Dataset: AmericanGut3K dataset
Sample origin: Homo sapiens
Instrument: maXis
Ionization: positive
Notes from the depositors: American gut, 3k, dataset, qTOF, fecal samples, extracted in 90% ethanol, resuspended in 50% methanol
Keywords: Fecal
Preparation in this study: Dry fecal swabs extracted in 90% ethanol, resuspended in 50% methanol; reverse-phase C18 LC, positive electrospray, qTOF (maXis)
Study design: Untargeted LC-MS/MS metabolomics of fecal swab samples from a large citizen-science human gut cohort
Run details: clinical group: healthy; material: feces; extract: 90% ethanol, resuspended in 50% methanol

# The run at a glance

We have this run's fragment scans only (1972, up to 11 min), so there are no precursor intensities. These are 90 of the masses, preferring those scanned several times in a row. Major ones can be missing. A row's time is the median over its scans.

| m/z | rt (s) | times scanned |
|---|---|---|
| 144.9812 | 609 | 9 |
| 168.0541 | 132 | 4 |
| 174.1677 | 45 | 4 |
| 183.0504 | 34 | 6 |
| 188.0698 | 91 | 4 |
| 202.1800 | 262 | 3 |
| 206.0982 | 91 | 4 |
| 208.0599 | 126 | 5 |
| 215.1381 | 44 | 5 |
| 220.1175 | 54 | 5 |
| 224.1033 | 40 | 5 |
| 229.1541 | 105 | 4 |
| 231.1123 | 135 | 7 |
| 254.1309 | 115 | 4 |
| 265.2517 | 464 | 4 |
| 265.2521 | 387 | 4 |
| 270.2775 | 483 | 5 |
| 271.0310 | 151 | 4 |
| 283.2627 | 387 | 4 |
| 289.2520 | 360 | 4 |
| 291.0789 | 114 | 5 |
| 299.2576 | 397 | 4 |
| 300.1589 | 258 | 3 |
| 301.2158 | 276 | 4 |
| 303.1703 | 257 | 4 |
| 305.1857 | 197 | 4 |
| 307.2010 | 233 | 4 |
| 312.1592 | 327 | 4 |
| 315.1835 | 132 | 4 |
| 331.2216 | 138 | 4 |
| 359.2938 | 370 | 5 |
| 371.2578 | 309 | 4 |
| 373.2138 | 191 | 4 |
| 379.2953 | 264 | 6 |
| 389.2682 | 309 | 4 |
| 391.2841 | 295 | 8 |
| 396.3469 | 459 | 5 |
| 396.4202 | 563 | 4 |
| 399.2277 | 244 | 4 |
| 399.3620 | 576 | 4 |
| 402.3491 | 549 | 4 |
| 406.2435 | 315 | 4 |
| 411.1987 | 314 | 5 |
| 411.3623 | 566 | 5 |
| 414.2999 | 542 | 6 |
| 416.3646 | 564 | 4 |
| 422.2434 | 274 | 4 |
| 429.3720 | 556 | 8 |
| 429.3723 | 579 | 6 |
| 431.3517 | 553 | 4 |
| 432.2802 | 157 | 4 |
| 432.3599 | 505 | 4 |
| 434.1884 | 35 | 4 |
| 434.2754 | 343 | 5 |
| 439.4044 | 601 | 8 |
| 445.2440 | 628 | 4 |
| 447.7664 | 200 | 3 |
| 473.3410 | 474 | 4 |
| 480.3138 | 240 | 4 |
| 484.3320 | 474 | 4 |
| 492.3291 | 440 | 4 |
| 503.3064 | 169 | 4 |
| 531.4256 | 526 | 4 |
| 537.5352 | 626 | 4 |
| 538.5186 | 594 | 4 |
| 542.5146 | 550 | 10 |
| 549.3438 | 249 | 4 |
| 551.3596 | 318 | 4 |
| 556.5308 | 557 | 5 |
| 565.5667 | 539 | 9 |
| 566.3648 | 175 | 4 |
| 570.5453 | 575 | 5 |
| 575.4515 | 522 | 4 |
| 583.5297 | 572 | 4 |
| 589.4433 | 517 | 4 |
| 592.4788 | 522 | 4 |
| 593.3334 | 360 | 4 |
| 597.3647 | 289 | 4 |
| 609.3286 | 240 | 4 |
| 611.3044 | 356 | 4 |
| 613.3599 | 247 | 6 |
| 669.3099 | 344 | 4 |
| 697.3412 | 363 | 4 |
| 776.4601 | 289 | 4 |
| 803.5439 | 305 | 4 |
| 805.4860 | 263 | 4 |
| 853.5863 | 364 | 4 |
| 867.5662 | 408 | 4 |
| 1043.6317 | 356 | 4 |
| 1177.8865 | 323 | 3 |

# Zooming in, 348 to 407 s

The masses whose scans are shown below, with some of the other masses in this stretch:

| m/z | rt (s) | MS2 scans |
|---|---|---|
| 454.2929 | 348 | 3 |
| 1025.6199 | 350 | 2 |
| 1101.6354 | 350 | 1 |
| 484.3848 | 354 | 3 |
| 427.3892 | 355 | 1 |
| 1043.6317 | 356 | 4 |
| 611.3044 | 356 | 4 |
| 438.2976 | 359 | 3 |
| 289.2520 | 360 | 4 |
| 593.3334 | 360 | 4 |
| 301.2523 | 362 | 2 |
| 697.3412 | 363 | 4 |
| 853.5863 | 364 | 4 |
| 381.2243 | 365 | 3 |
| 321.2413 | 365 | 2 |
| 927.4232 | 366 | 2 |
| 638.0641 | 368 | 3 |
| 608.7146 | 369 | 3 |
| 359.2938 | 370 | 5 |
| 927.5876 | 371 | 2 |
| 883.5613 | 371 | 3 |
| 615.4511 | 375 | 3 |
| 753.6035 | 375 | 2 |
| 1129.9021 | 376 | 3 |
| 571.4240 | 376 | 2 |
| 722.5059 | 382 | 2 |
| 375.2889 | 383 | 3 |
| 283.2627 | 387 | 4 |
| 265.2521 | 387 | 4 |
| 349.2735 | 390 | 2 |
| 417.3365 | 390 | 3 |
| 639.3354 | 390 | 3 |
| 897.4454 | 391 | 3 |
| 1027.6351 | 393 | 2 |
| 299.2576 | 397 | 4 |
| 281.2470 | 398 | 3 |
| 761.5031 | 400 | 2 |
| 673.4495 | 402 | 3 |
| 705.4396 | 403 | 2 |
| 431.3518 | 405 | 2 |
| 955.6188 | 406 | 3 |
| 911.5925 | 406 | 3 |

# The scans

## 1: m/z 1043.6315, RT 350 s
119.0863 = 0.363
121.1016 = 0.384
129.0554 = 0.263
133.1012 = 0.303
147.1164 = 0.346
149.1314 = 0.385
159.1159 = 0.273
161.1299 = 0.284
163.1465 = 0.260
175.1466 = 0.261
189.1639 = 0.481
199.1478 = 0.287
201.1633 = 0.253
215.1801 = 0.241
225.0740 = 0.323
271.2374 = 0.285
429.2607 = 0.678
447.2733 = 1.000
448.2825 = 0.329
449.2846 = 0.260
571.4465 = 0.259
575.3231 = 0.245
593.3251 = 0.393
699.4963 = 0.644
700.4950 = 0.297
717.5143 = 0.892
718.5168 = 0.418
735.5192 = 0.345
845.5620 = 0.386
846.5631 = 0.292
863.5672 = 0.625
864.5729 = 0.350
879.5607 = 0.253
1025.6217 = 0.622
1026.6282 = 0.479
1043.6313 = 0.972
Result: Losses from the precursor: H2O to 1025.6217, C6H12O6 to 863.5672. Small ions: 159.1159 C12H15+, 149.1314 C11H17+, 147.1164 C11H15+, 133.1012 C10H13+, 121.1016 C9H13+.

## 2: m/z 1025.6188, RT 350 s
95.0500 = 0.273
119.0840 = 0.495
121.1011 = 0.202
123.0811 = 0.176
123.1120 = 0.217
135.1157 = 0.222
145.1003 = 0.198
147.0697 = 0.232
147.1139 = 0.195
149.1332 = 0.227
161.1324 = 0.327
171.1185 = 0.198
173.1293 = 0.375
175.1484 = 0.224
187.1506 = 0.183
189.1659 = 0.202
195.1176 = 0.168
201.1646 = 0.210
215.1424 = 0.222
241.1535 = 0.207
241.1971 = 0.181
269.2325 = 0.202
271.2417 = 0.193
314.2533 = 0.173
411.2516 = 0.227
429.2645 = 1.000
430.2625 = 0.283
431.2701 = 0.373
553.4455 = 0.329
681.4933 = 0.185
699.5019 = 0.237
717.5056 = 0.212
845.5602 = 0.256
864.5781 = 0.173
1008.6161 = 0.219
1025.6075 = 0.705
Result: Small ions: 161.1324 C12H17+, 145.1003 C11H13+, 135.1157 C10H15+, 121.1011 C9H13+.

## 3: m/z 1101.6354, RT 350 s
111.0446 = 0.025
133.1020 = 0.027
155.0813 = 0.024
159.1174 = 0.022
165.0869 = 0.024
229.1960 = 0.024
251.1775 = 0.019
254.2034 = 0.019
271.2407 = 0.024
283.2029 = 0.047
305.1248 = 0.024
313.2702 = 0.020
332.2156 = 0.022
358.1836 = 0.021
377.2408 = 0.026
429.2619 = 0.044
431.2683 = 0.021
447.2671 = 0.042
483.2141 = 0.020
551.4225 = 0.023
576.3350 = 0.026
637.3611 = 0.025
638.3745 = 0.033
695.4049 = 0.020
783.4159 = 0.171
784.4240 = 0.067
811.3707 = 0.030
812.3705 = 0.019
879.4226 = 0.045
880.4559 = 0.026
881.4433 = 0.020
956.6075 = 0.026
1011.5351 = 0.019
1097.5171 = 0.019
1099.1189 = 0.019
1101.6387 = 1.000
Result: Small ions: 155.0813 C7H11N2O2+, 111.0446 C6H7O2+.

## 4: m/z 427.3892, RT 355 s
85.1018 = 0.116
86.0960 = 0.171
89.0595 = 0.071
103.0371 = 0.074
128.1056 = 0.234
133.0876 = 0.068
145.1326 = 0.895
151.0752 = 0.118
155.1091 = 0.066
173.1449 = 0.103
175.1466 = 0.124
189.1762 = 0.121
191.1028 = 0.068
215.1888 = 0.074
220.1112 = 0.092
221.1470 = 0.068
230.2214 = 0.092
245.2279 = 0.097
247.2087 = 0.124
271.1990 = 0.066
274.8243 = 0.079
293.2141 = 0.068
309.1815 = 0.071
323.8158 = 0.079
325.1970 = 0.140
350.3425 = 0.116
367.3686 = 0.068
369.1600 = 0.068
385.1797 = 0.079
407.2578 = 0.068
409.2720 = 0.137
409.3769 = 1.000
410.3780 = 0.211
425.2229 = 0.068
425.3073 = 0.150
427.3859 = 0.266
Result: Likely formula C25H50N2O3 ([M+H]+, ion C25H51N2O3+). Estimated probability 0.81.
Ranked candidates for C25H50N2O3 [M+H]+:
  11% CCCCCCCCCCCCCCCC(O)CC(=O)NCCCCCNC(C)=O (in silico)
  89% none of these
Peak formulas, by exact mass:
  85.1018: C6H13+
  86.0960: C5H12N+
  145.1326: C7H17N2O+
  151.0752: C9H11O2+
  350.3425: C23H44NO+
  367.3686: C23H47N2O+
  409.3769: C25H49N2O2+
  427.3859: precursor

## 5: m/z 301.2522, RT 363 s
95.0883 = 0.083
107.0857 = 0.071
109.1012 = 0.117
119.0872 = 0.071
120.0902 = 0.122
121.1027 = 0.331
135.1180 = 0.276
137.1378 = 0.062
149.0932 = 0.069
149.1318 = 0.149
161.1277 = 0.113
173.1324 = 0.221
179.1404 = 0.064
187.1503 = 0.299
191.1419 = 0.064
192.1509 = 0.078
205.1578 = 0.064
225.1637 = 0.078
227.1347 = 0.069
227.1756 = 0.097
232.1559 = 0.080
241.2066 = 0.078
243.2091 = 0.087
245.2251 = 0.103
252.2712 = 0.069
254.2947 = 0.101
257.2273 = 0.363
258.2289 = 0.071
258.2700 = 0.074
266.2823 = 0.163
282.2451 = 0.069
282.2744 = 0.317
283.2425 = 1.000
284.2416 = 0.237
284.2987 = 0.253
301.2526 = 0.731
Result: Composition C21H33O+; not identified further.

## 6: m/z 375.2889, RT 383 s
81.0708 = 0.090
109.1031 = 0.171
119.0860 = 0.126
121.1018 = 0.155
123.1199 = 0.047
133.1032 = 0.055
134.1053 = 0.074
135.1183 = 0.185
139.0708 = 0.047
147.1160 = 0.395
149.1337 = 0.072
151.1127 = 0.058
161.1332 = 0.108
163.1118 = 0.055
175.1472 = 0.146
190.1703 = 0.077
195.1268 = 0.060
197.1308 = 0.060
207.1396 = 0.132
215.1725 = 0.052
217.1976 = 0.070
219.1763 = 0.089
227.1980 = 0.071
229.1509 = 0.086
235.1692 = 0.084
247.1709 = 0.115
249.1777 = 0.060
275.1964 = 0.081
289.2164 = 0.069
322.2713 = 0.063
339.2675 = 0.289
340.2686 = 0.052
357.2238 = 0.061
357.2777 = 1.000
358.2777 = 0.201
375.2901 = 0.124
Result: Composition C24H39O3+; not identified further. Estimated probability 1.00. Likely class: Steroids and steroid derivatives.
Peak formulas, by exact mass:
  119.0860: C9H11+
  121.1018: C9H13+
  147.1160: C11H15+
  163.1118: C11H15O+
  175.1472: C13H19+
  235.1692: C15H23O2+
  289.2164: C19H29O2+
  339.2675: C24H35O+
  357.2777: C24H37O2+
  375.2901: precursor

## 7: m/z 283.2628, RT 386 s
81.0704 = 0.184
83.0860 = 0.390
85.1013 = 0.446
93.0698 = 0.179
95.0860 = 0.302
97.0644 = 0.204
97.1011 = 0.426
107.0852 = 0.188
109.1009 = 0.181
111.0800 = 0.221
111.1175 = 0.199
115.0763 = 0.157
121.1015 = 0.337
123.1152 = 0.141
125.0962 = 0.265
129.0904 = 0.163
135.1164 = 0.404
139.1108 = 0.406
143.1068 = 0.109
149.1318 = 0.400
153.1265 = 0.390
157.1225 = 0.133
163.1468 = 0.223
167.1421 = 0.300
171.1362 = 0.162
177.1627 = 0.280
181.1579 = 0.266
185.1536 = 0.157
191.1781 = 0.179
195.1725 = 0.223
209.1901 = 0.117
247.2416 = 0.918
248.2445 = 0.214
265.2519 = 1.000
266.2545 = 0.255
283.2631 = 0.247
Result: Composition C18H35O2+; not identified further. Estimated probability 1.00.
Peak formulas, by exact mass:
  81.0704: C6H9+
  83.0860: C6H11+
  85.1013: C6H13+
  93.0698: C7H9+
  95.0860: C7H11+
  97.0644: C6H9O+
  97.1011: C7H13+
  107.0852: C8H11+
  109.1009: C8H13+
  111.0800: C7H11O+
  111.1175: C8H15+
  121.1015: C9H13+
  125.0962: C8H13O+
  129.0904: C7H13O2+
  135.1164: C10H15+
  139.1108: C9H15O+
  143.1068: C8H15O2+
  149.1318: C11H17+
  153.1265: C10H17O+
  157.1225: C9H17O2+
  167.1421: C11H19O+
  181.1579: C12H21O+
  185.1536: C11H21O2+
  209.1901: C14H25O+
  247.2416: C18H31+
  265.2519: C18H33O+
  283.2631: precursor

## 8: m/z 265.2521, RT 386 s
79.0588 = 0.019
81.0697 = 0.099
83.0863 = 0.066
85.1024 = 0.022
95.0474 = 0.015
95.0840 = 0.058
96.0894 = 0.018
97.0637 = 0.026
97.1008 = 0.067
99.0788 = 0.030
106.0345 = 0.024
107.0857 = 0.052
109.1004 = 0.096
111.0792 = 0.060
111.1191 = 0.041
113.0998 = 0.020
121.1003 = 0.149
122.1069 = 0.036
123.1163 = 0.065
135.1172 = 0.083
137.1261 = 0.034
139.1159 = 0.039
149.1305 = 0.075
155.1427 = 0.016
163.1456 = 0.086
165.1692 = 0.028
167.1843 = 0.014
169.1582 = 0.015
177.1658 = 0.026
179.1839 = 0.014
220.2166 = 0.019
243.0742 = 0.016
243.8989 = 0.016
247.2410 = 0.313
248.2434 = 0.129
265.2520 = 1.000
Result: Composition C18H33O+; not identified further. Estimated probability 1.00.
Peak formulas, by exact mass:
  81.0697: C6H9+
  83.0863: C6H11+
  97.0637: C6H9O+
  97.1008: C7H13+
  107.0857: C8H11+
  109.1004: C8H13+
  111.0792: C7H11O+
  121.1003: C9H13+
  123.1163: C9H15+
  135.1172: C10H15+
  155.1427: C10H19O+
  169.1582: C11H21O+
  247.2410: C18H31+
  265.2520: precursor

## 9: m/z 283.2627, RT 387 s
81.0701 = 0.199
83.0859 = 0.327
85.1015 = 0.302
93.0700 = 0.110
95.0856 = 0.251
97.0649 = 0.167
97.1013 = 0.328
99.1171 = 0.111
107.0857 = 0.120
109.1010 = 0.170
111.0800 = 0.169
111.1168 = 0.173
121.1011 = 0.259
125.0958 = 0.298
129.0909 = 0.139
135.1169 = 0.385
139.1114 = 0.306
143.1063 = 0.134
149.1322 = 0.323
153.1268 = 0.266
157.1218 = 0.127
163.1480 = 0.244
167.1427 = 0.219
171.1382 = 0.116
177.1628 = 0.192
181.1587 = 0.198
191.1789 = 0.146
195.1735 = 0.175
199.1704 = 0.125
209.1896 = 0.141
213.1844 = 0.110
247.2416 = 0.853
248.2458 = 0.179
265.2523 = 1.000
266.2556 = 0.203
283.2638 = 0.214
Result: Composition C18H35O2+; not identified further. Estimated probability 1.00.
Peak formulas, by exact mass:
  81.0701: C6H9+
  83.0859: C6H11+
  85.1015: C6H13+
  93.0700: C7H9+
  95.0856: C7H11+
  97.0649: C6H9O+
  97.1013: C7H13+
  99.1171: C7H15+
  107.0857: C8H11+
  109.1010: C8H13+
  111.0800: C7H11O+
  111.1168: C8H15+
  121.1011: C9H13+
  125.0958: C8H13O+
  129.0909: C7H13O2+
  135.1169: C10H15+
  139.1114: C9H15O+
  143.1063: C8H15O2+
  149.1322: C11H17+
  153.1268: C10H17O+
  157.1218: C9H17O2+
  167.1427: C11H19O+
  171.1382: C10H19O2+
  181.1587: C12H21O+
  195.1735: C13H23O+
  209.1896: C14H25O+
  213.1844: C13H25O2+
  247.2416: C18H31+
  265.2523: C18H33O+
  283.2638: precursor

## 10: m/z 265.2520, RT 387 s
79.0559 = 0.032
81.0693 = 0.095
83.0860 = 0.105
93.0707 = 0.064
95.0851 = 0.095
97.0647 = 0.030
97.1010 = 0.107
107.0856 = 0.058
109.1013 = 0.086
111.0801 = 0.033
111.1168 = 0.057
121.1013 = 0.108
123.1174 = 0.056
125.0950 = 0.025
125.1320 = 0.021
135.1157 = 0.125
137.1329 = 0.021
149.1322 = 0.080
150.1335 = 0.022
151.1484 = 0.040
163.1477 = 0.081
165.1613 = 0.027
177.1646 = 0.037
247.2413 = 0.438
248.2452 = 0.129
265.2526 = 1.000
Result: Composition C18H33O+; not identified further. Estimated probability 1.00.
Peak formulas, by exact mass:
  81.0693: C6H9+
  83.0860: C6H11+
  95.0851: C7H11+
  97.0647: C6H9O+
  97.1010: C7H13+
  107.0856: C8H11+
  109.1013: C8H13+
  111.0801: C7H11O+
  111.1168: C8H15+
  121.1013: C9H13+
  123.1174: C9H15+
  125.0950: C8H13O+
  125.1320: C9H17+
  135.1157: C10H15+
  137.1329: C10H17+
  149.1322: C11H17+
  151.1484: C11H19+
  163.1477: C12H19+
  247.2413: C18H31+
  265.2526: precursor

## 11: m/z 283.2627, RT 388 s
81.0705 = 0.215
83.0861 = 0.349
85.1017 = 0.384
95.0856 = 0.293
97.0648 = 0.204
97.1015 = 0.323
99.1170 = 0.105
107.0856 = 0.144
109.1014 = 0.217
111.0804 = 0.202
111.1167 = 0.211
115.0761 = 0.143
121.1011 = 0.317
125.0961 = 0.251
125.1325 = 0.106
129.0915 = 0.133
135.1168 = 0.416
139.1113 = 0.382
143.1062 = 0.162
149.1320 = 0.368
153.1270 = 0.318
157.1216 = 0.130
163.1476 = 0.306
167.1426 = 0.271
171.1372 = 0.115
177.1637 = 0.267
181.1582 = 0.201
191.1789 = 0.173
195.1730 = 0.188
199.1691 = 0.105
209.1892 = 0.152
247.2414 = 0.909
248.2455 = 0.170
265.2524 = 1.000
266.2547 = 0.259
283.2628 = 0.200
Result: Composition C18H35O2+; not identified further. Estimated probability 1.00.
Peak formulas, by exact mass:
  81.0705: C6H9+
  83.0861: C6H11+
  85.1017: C6H13+
  95.0856: C7H11+
  97.0648: C6H9O+
  97.1015: C7H13+
  99.1170: C7H15+
  107.0856: C8H11+
  109.1014: C8H13+
  111.0804: C7H11O+
  111.1167: C8H15+
  121.1011: C9H13+
  125.0961: C8H13O+
  125.1325: C9H17+
  129.0915: C7H13O2+
  135.1168: C10H15+
  139.1113: C9H15O+
  143.1062: C8H15O2+
  149.1320: C11H17+
  153.1270: C10H17O+
  157.1216: C9H17O2+
  167.1426: C11H19O+
  171.1372: C10H19O2+
  181.1582: C12H21O+
  195.1730: C13H23O+
  199.1691: C12H23O2+
  209.1892: C14H25O+
  247.2414: C18H31+
  265.2524: C18H33O+
  283.2628: precursor

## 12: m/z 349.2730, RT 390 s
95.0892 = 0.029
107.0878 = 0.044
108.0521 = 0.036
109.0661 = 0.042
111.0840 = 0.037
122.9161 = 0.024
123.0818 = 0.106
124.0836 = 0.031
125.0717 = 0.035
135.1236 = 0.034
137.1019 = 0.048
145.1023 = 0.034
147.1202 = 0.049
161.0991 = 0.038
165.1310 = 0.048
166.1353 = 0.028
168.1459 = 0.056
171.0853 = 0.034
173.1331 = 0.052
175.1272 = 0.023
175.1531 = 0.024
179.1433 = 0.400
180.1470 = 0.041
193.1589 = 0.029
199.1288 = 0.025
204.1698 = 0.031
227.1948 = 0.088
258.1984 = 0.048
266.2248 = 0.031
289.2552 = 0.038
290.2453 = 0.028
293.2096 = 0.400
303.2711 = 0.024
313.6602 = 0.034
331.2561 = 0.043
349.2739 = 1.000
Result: Composition C22H37O3+; not identified further. Estimated probability 0.96.
Ranked candidates for C22H36O3 [M+H]+:
  20% CCCC=Cc1oc(CCCCCCCCCCC(=O)O)c(C)c1C
  13% 12,15-Epoxy-13,14-dimethyleicosa-10,12,14-trienoic acid, CCCCCc1oc(C=CCCCCCCCCC(=O)O)c(C)c1C
  67% none of these
Peak formulas, by exact mass:
  179.1433: C12H19O+
  193.1589: C13H21O+
  258.1984: C18H26O+•
  293.2096: C18H29O3+
  349.2739: precursor

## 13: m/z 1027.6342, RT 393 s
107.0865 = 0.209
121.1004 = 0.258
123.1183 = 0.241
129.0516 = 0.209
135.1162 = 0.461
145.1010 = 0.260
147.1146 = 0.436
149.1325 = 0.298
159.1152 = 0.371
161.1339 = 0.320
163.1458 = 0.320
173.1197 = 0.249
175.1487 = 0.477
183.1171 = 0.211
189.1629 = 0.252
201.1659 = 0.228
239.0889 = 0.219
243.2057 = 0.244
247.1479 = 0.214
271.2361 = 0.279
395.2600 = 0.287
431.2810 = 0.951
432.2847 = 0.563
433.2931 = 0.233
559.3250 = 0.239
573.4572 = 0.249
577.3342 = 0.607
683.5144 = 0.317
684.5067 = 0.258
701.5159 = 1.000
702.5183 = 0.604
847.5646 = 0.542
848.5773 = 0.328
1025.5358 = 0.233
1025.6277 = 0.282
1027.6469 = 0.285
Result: Small ions: 149.1325 C11H17+, 145.1010 C11H13+, 135.1162 C10H15+, 121.1004 C9H13+.

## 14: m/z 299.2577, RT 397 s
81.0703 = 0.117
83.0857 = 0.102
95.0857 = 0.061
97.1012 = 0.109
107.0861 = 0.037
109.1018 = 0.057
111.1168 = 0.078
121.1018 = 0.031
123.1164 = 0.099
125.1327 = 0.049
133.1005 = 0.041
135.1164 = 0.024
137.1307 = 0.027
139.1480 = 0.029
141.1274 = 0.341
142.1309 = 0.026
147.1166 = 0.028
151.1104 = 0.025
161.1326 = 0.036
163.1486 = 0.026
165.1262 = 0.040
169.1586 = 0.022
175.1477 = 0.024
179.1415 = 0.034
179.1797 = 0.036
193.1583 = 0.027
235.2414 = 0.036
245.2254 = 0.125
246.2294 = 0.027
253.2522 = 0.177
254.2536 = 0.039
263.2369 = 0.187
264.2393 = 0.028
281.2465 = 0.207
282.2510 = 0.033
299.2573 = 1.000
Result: Level 3: related to FA 18:2, with +H2O (+18.0106 Da). That gives C18H35O3+. The scaffold is a hypothesis.
Peak formulas, by exact mass:
  81.0703: C6H9+
  83.0857: C6H11+
  95.0857: C7H11+
  97.1012: C7H13+
  107.0861: C8H11+
  109.1018: C8H13+
  111.1168: C8H15+
  121.1018: C9H13+
  123.1164: C9H15+
  125.1327: C9H17+
  133.1005: C10H13+
  135.1164: C10H15+
  139.1480: C10H19+
  141.1274: C9H17O+
  147.1166: C11H15+
  151.1104: C10H15O+
  161.1326: C12H17+
  163.1486: C12H19+
  169.1586: C11H21O+
  179.1797: C13H23+
  245.2254: C18H29+
  263.2369: C18H31O+
  281.2465: C18H33O2+
  299.2573: precursor

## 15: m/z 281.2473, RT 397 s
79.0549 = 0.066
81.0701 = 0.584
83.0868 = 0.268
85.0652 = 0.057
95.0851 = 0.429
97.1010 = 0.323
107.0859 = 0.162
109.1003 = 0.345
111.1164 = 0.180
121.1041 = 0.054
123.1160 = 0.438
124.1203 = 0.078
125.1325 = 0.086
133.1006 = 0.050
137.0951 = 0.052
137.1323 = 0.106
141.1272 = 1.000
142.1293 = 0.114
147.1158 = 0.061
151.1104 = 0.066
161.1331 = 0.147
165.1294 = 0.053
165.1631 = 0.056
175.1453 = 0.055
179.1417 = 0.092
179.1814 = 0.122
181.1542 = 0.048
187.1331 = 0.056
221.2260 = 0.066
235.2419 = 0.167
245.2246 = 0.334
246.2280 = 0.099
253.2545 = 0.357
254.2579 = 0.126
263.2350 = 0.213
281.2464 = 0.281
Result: Composition C18H33O2+; not identified further. Estimated probability 1.00.
Peak formulas, by exact mass:
  79.0549: C6H7+
  81.0701: C6H9+
  85.0652: C5H9O+
  95.0851: C7H11+
  97.1010: C7H13+
  107.0859: C8H11+
  109.1003: C8H13+
  111.1164: C8H15+
  123.1160: C9H15+
  125.1325: C9H17+
  133.1006: C10H13+
  137.0951: C9H13O+
  137.1323: C10H17+
  141.1272: C9H17O+
  147.1158: C11H15+
  151.1104: C10H15O+
  165.1631: C12H21+
  179.1417: C12H19O+
  221.2260: C16H29+
  235.2419: C17H31+
  245.2246: C18H29+
  263.2350: C18H31O+
  281.2464: precursor

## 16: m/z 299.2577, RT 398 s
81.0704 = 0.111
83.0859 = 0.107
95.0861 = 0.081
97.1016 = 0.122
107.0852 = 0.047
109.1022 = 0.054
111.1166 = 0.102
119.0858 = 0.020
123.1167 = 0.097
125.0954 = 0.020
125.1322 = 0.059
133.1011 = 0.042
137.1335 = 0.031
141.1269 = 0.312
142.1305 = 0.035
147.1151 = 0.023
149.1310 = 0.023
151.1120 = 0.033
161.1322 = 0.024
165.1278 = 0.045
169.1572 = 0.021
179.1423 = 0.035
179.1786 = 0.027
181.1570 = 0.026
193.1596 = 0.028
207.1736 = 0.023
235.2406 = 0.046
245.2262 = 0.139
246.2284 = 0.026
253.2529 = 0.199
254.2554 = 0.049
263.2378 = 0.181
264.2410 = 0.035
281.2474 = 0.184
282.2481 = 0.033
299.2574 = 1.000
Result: Composition C18H35O3+; not identified further. Estimated probability 1.00. Likely class: Fatty Acyls.
Peak formulas, by exact mass:
  81.0704: C6H9+
  83.0859: C6H11+
  95.0861: C7H11+
  97.1016: C7H13+
  107.0852: C8H11+
  111.1166: C8H15+
  119.0858: C9H11+
  123.1167: C9H15+
  125.0954: C8H13O+
  125.1322: C9H17+
  133.1011: C10H13+
  141.1269: C9H17O+
  151.1120: C10H15O+
  161.1322: C12H17+
  179.1786: C13H23+
  235.2406: C17H31+
  245.2262: C18H29+
  253.2529: C17H33O+
  281.2474: C18H33O2+
  299.2574: precursor

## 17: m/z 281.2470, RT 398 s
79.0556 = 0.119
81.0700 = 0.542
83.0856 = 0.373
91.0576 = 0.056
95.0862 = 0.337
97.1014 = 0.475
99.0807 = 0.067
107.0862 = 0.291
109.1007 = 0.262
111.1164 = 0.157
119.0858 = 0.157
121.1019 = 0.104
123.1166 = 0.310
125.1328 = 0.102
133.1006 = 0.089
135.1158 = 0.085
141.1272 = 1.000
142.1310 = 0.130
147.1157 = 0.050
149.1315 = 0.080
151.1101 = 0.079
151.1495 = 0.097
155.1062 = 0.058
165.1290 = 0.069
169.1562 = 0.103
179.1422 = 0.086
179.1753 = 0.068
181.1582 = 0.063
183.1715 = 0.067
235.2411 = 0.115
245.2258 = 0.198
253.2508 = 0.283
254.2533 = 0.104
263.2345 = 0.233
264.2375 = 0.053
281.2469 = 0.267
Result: Composition C18H33O2+; not identified further. Estimated probability 1.00.
Peak formulas, by exact mass:
  81.0700: C6H9+
  83.0856: C6H11+
  95.0862: C7H11+
  97.1014: C7H13+
  99.0807: C6H11O+
  107.0862: C8H11+
  109.1007: C8H13+
  111.1164: C8H15+
  119.0858: C9H11+
  123.1166: C9H15+
  125.1328: C9H17+
  133.1006: C10H13+
  135.1158: C10H15+
  141.1272: C9H17O+
  147.1157: C11H15+
  149.1315: C11H17+
  155.1062: C9H15O2+
  179.1422: C12H19O+
  181.1582: C12H21O+
  235.2411: C17H31+
  245.2258: C18H29+
  253.2508: C17H33O+
  281.2469: precursor

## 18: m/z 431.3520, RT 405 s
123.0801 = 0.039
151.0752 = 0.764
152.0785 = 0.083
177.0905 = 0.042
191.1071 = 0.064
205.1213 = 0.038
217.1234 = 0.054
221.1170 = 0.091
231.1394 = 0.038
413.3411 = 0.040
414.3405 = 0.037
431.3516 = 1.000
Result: Composition C28H47O3+; not identified further. Estimated probability 1.00.
Peak formulas, by exact mass:
  123.0801: C8H11O+
  151.0752: C9H11O2+
  177.0905: C11H13O2+
  191.1071: C12H15O2+
  205.1213: C13H17O2+
  221.1170: C13H17O3+
  413.3411: C28H45O2+
  431.3516: precursor

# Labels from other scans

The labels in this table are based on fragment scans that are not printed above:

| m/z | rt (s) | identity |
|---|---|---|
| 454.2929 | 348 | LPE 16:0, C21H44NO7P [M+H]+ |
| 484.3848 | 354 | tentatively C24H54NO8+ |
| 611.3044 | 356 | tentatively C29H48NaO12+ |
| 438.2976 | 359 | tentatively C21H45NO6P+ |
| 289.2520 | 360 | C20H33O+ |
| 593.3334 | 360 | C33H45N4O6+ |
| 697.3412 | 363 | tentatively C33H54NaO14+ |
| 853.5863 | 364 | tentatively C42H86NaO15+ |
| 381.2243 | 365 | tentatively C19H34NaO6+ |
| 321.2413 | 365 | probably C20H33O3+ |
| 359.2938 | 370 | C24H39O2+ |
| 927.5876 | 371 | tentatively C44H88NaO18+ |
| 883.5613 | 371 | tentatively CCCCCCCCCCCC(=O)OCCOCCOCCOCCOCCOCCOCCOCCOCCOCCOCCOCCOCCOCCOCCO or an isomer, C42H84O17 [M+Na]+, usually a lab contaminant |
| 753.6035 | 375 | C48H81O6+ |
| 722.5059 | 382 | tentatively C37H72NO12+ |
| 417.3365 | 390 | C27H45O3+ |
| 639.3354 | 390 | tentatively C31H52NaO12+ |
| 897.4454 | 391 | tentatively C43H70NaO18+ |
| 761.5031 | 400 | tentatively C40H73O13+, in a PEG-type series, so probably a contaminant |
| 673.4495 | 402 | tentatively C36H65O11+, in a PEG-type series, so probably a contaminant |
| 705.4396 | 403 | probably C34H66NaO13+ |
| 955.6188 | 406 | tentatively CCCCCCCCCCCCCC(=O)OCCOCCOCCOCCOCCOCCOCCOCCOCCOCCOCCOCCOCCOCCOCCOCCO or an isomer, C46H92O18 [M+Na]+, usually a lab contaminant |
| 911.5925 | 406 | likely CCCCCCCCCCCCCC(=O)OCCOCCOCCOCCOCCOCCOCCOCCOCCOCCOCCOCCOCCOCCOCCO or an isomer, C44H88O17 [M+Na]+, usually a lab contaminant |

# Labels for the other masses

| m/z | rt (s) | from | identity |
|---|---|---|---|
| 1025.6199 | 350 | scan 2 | unlabelled |
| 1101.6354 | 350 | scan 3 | unlabelled |
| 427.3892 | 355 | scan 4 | probably C25H50N2O3 [M+H]+ |
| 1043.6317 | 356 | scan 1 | unlabelled |
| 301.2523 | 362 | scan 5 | probably C21H33O+ |
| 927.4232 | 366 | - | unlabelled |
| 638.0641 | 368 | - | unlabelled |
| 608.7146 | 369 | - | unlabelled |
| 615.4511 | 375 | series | likely an ethoxylated polymer, one of a series with steps of C2H4O |
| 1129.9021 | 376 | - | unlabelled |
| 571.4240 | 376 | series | likely an ethoxylated polymer, one of a series with steps of C2H4O |
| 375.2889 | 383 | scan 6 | C24H39O3+ |
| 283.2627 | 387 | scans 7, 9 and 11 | C18H35O2+ |
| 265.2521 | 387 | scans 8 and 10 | C18H33O+ |
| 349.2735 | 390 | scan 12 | C22H37O3+ |
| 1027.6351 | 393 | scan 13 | unlabelled |
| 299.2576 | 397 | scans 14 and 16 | C18H35O3+ |
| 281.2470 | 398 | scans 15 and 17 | C18H33O2+ |
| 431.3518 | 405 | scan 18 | C28H47O3+ |